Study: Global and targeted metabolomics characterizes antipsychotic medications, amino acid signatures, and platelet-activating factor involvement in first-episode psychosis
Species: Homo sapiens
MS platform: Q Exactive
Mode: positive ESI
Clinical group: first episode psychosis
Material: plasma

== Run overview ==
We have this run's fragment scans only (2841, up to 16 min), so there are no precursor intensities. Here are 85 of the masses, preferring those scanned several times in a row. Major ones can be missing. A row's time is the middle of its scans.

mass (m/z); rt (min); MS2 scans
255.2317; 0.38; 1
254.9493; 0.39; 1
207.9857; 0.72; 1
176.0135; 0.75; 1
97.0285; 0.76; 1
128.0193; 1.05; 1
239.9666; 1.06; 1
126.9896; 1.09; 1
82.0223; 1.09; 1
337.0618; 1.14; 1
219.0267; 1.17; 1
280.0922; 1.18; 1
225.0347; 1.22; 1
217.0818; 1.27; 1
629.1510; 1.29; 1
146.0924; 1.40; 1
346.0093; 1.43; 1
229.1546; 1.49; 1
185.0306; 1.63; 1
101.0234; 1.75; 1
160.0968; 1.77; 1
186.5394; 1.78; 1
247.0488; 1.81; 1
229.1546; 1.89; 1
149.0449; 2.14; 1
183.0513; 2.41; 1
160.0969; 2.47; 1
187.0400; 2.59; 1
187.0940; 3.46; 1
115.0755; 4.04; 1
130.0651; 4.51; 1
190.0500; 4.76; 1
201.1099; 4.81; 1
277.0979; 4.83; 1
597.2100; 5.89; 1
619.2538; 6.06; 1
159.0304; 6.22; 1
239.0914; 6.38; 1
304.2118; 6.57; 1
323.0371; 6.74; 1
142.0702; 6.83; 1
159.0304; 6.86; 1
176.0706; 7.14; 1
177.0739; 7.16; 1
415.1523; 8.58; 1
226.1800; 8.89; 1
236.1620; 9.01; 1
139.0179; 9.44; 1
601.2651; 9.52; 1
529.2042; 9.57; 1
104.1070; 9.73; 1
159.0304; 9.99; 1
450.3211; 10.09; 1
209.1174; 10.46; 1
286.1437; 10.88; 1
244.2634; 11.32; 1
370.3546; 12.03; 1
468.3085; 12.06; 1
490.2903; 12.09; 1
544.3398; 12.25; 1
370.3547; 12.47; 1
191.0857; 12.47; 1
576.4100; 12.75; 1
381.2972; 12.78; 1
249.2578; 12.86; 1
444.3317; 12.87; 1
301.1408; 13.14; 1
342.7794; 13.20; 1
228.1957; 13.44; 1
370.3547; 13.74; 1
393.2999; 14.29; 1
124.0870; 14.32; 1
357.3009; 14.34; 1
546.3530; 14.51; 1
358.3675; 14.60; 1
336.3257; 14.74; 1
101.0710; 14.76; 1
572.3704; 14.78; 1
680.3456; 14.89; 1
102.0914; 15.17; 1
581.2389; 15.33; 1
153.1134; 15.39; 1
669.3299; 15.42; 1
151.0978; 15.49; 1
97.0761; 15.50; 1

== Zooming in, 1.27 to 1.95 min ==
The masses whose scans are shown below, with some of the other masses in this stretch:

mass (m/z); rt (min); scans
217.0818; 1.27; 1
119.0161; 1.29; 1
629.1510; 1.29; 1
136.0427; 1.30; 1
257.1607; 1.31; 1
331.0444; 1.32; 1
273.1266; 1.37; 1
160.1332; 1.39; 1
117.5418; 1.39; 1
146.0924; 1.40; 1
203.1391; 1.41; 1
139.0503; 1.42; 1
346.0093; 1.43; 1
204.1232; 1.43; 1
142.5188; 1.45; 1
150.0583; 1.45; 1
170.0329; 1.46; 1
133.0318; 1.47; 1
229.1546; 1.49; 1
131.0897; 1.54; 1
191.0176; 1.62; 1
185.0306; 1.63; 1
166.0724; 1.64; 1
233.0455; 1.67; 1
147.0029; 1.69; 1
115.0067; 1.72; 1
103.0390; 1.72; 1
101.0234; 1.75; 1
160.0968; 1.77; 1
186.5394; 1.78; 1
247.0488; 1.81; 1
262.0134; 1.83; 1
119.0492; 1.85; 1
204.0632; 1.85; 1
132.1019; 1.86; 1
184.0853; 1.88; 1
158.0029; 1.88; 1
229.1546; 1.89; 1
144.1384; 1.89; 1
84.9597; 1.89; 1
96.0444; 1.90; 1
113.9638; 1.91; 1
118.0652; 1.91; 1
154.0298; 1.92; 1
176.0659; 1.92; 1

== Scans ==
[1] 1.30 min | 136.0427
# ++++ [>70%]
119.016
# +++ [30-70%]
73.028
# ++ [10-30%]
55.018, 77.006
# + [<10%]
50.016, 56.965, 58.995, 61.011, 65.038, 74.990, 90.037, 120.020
The ion is C4H10NO2S+. Likely class: Carboxylic acids and derivatives.
Annotated peaks:
- 55.018 C3H3O+
- 58.995 C2H3S+ (C2H7NO2 lost)
- 61.011 C2H5S+ (C2H5NO2 lost)
- 73.028 C3H5O2+ (CH5NS lost)
- 74.990 C2H3OS+ (C2H7NO lost)
- 77.006 C2H5OS+ (C2H5NO lost)
- 90.037 C3H8NS+ (CH2O2 lost)
- 119.016 C4H7O2S+ (NH3 lost)

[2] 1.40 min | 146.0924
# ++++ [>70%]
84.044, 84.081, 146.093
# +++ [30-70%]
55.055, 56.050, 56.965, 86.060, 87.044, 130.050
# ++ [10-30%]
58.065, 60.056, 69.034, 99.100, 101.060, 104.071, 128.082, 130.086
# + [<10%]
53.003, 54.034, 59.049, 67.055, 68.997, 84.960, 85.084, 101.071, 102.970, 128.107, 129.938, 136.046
C5H12N3O2+; most likely C5H11N3O2 as [M+H]+. No structure assigned.
Possible structures for C5H11N3O2 [M+H]+ (probability):
- 0.27 4-guanidinobutanoic acid, NC(N)=NCCCC(=O)O
- 0.73 none of these
Annotated peaks:
- 53.003 C3HO+
- 55.055 C4H7+ (CH5N3O2 lost)
- 56.050 C3H6N+ (C2H6N2O2 lost)
- 58.065 C3H8N+ (C2H4N2O2 lost)
- 59.049 C3H7O+ (C2H5N3O lost)
- 69.034 C4H5O+ (CH7N3O lost)
- 84.044 C4H6NO+ (CH6N2O lost)
- 86.060 C4H8NO+ (CH4N2O lost)
- 87.044 C4H7O2+ (CH5N3 lost)
- 101.071 C4H9N2O+ (CH3NO lost)
- 104.071 C4H10NO2+ (CH2N2 lost)
- 128.082 C5H10N3O+ (H2O lost)
- 146.093 C5H12N3O2+ precursor

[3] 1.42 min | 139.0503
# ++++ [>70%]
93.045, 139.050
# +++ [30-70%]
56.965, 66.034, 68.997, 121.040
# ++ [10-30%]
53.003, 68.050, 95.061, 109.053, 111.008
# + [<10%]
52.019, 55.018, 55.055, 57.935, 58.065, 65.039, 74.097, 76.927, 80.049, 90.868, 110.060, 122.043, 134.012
C6H7N2O2+; most likely C6H6N2O2 as [M+H]+. No structure assigned.
Possible structures for C6H6N2O2 [M+H]+ (probability):
- 0.24 Urocanic acid, O=C(O)C=Cc1cnc[nH]1
- 0.07 5H-diazepine-4-carboxylic acid, O=C(O)C1=CN=NC=CC1
- 0.06 4H-diazepine-7-carboxylic acid, O=C(O)C1=NN=CCC=C1
- 0.04 1H-1,3-diazepine-7-carboxylic acid, O=C(O)C1=CC=CN=CN1
- 0.59 none of these
Annotated peaks:
- 52.019 C3H2N+ (C3H5NO2 lost)
- 53.003 C3HO+ (C3H6N2O lost)
- 55.018 C3H3O+ (C3H4N2O lost)
- 65.039 C5H5+ (CH2N2O2 lost)
- 66.034 C4H4N+ (C2H3NO2 lost)
- 68.050 C4H6N+ (C2HNO2 lost)
- 68.997 C3HO2+ (C3H6N2 lost)
- 80.049 C5H6N+ (CHNO2 lost)
- 93.045 C5H5N2+ (CH2O2 lost)
- 95.061 C5H7N2+ (CO2 lost)
- 121.040 C6H5N2O+ (H2O lost)
- 139.050 C6H7N2O2+ precursor

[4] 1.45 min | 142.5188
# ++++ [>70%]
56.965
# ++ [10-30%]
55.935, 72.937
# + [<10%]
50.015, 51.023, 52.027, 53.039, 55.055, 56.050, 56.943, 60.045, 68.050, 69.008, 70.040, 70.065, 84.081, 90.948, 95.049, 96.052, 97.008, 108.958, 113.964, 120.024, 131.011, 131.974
No confident formula. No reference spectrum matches.

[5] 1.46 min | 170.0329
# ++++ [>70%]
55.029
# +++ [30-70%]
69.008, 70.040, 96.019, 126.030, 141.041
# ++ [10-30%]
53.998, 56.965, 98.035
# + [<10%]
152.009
Low-mass fragments fit 96.019 C3H2N3O+, 70.040 C2H4N3+, 69.008 C2HN2O+, 55.029 C2H3N2+. No confident formula. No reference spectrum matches.

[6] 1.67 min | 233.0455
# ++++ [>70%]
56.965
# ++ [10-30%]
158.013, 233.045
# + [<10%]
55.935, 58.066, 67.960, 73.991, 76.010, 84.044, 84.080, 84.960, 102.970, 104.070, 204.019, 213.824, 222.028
Losses from the precursor: C2H5NO2 to 158.013. Low-mass fragments fit 84.044 C4H6NO+, 58.066 C3H8N+. No confident formula. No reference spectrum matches.

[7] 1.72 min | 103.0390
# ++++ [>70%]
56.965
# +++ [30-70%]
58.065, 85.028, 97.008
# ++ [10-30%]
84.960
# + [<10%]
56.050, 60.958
C4H7O3+; most likely C4H6O3 as [M+H]+. No structure assigned. Much of the strong signal is not assigned to this ion.

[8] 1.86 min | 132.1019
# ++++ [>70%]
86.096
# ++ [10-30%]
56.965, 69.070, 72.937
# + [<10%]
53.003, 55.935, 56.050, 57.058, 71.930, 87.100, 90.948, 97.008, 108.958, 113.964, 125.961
Tentatively Isoleucine, CCC(C)C(N)C(=O)O or a related isomer (C6H13NO2, [M+H]+).
Annotated peaks:
- 53.003 C3HO+
- 69.070 C5H9+ (CH5NO2 lost)
- 86.096 C5H12N+ (CH2O2 lost)

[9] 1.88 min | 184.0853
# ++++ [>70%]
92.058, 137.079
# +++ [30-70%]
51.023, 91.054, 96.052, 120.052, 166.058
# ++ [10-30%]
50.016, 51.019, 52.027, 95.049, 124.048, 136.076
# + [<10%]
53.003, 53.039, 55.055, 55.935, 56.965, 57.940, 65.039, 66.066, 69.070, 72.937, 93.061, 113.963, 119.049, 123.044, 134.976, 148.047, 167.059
Low-mass fragments fit 136.076 C8H10NO+, 91.054 C7H7+, 65.039 C5H5+, 55.055 C4H7+, 53.039 C4H5+, 51.023 C4H3+. No confident formula. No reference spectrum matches.

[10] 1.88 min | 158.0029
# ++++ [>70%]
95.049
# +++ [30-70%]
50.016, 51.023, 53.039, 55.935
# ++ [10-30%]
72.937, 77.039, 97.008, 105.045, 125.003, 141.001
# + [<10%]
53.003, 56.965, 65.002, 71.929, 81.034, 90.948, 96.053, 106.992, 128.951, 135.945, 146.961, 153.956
No confident formula. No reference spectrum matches.

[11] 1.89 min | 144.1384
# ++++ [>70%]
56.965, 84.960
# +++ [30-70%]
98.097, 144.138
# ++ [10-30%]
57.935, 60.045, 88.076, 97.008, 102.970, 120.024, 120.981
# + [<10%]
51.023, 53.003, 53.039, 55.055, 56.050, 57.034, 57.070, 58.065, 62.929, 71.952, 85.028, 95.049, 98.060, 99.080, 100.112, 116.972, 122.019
Ion formula probably C8H18NO+. The call may need more than this one scan. Much of the strong signal is not assigned to this ion.

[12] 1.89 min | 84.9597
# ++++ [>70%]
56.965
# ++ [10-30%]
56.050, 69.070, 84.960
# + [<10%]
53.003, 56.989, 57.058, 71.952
Losses from the precursor: CO to 56.965. No confident formula. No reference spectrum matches.

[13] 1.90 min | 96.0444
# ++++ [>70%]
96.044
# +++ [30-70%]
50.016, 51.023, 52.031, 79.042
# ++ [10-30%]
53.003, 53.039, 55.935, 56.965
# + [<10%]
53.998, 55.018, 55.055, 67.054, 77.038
The ion is C5H6NO+.
Annotated peaks:
- 50.016 C4H2+•
- 51.023 C4H3+ (CH3NO lost)
- 53.003 C3HO+ (C2H5N lost)
- 53.039 C4H5+ (HNCO lost)
- 55.018 C3H3O+ (C2H3N lost)
- 79.042 C5H5N+•
- 96.044 C5H6NO+ precursor

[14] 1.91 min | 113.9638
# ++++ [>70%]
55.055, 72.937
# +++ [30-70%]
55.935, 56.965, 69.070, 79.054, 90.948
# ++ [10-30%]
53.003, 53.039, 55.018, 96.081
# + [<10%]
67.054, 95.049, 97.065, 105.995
Reads as iron adduct ion (FeC2H4NO+).

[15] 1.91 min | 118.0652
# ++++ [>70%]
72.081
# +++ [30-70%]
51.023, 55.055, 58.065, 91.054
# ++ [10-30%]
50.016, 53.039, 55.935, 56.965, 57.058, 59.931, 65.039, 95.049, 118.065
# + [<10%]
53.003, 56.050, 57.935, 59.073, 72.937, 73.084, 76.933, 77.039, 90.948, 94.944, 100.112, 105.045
The ion is C8H8N+.

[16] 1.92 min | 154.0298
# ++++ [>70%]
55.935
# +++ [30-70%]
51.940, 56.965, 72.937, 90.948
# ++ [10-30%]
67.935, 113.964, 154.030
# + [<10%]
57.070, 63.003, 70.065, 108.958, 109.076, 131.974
Reads as inorganic or metal-containing ion.

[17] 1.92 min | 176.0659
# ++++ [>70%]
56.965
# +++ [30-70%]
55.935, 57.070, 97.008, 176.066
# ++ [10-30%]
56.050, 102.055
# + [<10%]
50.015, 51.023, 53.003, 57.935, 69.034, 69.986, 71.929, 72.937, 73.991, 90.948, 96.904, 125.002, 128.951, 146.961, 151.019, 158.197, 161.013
Elutes with scan 8, and together they fit one molecule, C6H13NO2, as [M+H]+ there and [M+2Na-H]+ here. From this scan alone: Low-mass fragments fit 102.055 C4H8NO2+. No confident formula. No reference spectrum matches.

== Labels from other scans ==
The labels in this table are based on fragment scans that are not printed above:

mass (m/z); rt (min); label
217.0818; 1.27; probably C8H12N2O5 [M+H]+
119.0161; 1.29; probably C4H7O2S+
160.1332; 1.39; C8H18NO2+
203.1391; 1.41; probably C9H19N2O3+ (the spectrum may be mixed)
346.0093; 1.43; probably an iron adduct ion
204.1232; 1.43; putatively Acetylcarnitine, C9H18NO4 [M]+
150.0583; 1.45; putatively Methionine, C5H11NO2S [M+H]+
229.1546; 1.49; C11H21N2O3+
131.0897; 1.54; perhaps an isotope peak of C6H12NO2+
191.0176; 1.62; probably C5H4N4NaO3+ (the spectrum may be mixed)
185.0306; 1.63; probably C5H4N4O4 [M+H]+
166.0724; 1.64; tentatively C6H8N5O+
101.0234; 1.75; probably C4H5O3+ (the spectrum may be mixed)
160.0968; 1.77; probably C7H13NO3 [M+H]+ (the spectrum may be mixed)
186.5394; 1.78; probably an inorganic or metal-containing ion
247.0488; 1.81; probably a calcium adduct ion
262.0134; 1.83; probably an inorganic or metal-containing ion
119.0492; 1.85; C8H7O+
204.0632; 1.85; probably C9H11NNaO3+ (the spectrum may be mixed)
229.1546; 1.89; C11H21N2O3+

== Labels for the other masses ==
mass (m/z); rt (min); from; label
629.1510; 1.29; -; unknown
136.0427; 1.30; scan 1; C4H10NO2S+
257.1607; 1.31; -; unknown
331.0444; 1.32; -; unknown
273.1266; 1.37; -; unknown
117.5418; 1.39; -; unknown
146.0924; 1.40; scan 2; probably C5H11N3O2 [M+H]+
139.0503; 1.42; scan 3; probably C6H6N2O2 [M+H]+
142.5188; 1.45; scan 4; unknown
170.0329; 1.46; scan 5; unknown
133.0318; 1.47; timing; probably [M+H-NH3]+ of the molecule that gives 150.0583 (putatively Methionine)
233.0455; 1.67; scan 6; unknown
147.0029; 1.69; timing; probably [M+2Na-H]+ of the molecule that gives 103.0390 (C4H6O3)
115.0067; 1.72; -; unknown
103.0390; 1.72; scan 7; probably C4H6O3 [M+H]+ (the spectrum may be mixed)
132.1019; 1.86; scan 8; tentatively Isoleucine or an isomer, C6H13NO2 [M+H]+
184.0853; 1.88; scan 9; unknown
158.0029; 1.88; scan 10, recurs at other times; unknown (perhaps background, or a peak's tail)
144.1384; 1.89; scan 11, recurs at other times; tentatively C8H18NO+ (the spectrum may be mixed) (perhaps background, or a peak's tail)
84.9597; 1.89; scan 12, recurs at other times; unknown (perhaps background, or a peak's tail)
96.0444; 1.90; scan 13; C5H6NO+
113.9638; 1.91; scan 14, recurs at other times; probably an iron adduct ion (perhaps background, or a peak's tail)
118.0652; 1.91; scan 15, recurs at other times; probably C8H8N+ (perhaps background, or a peak's tail)
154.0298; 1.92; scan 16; probably an inorganic or metal-containing ion
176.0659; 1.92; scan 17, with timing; probably [M+2Na-H]+ of the molecule that gives 132.1019 (tentatively Isoleucine or an isomer)

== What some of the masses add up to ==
- At 1.45 min, 2 masses probably come from one molecule, putatively Methionine (C5H11NO2S): 150.0583 [M+H]+ and 133.0318 [M+H-NH3]+.
- At 1.72 min, 2 masses probably come from one molecule, C4H6O3: 103.0390 [M+H]+ and 147.0029 [M+2Na-H]+.
- At 1.86 min, 2 masses probably come from one molecule, tentatively Isoleucine or an isomer (C6H13NO2): 132.1019 [M+H]+ and 176.0659 [M+2Na-H]+.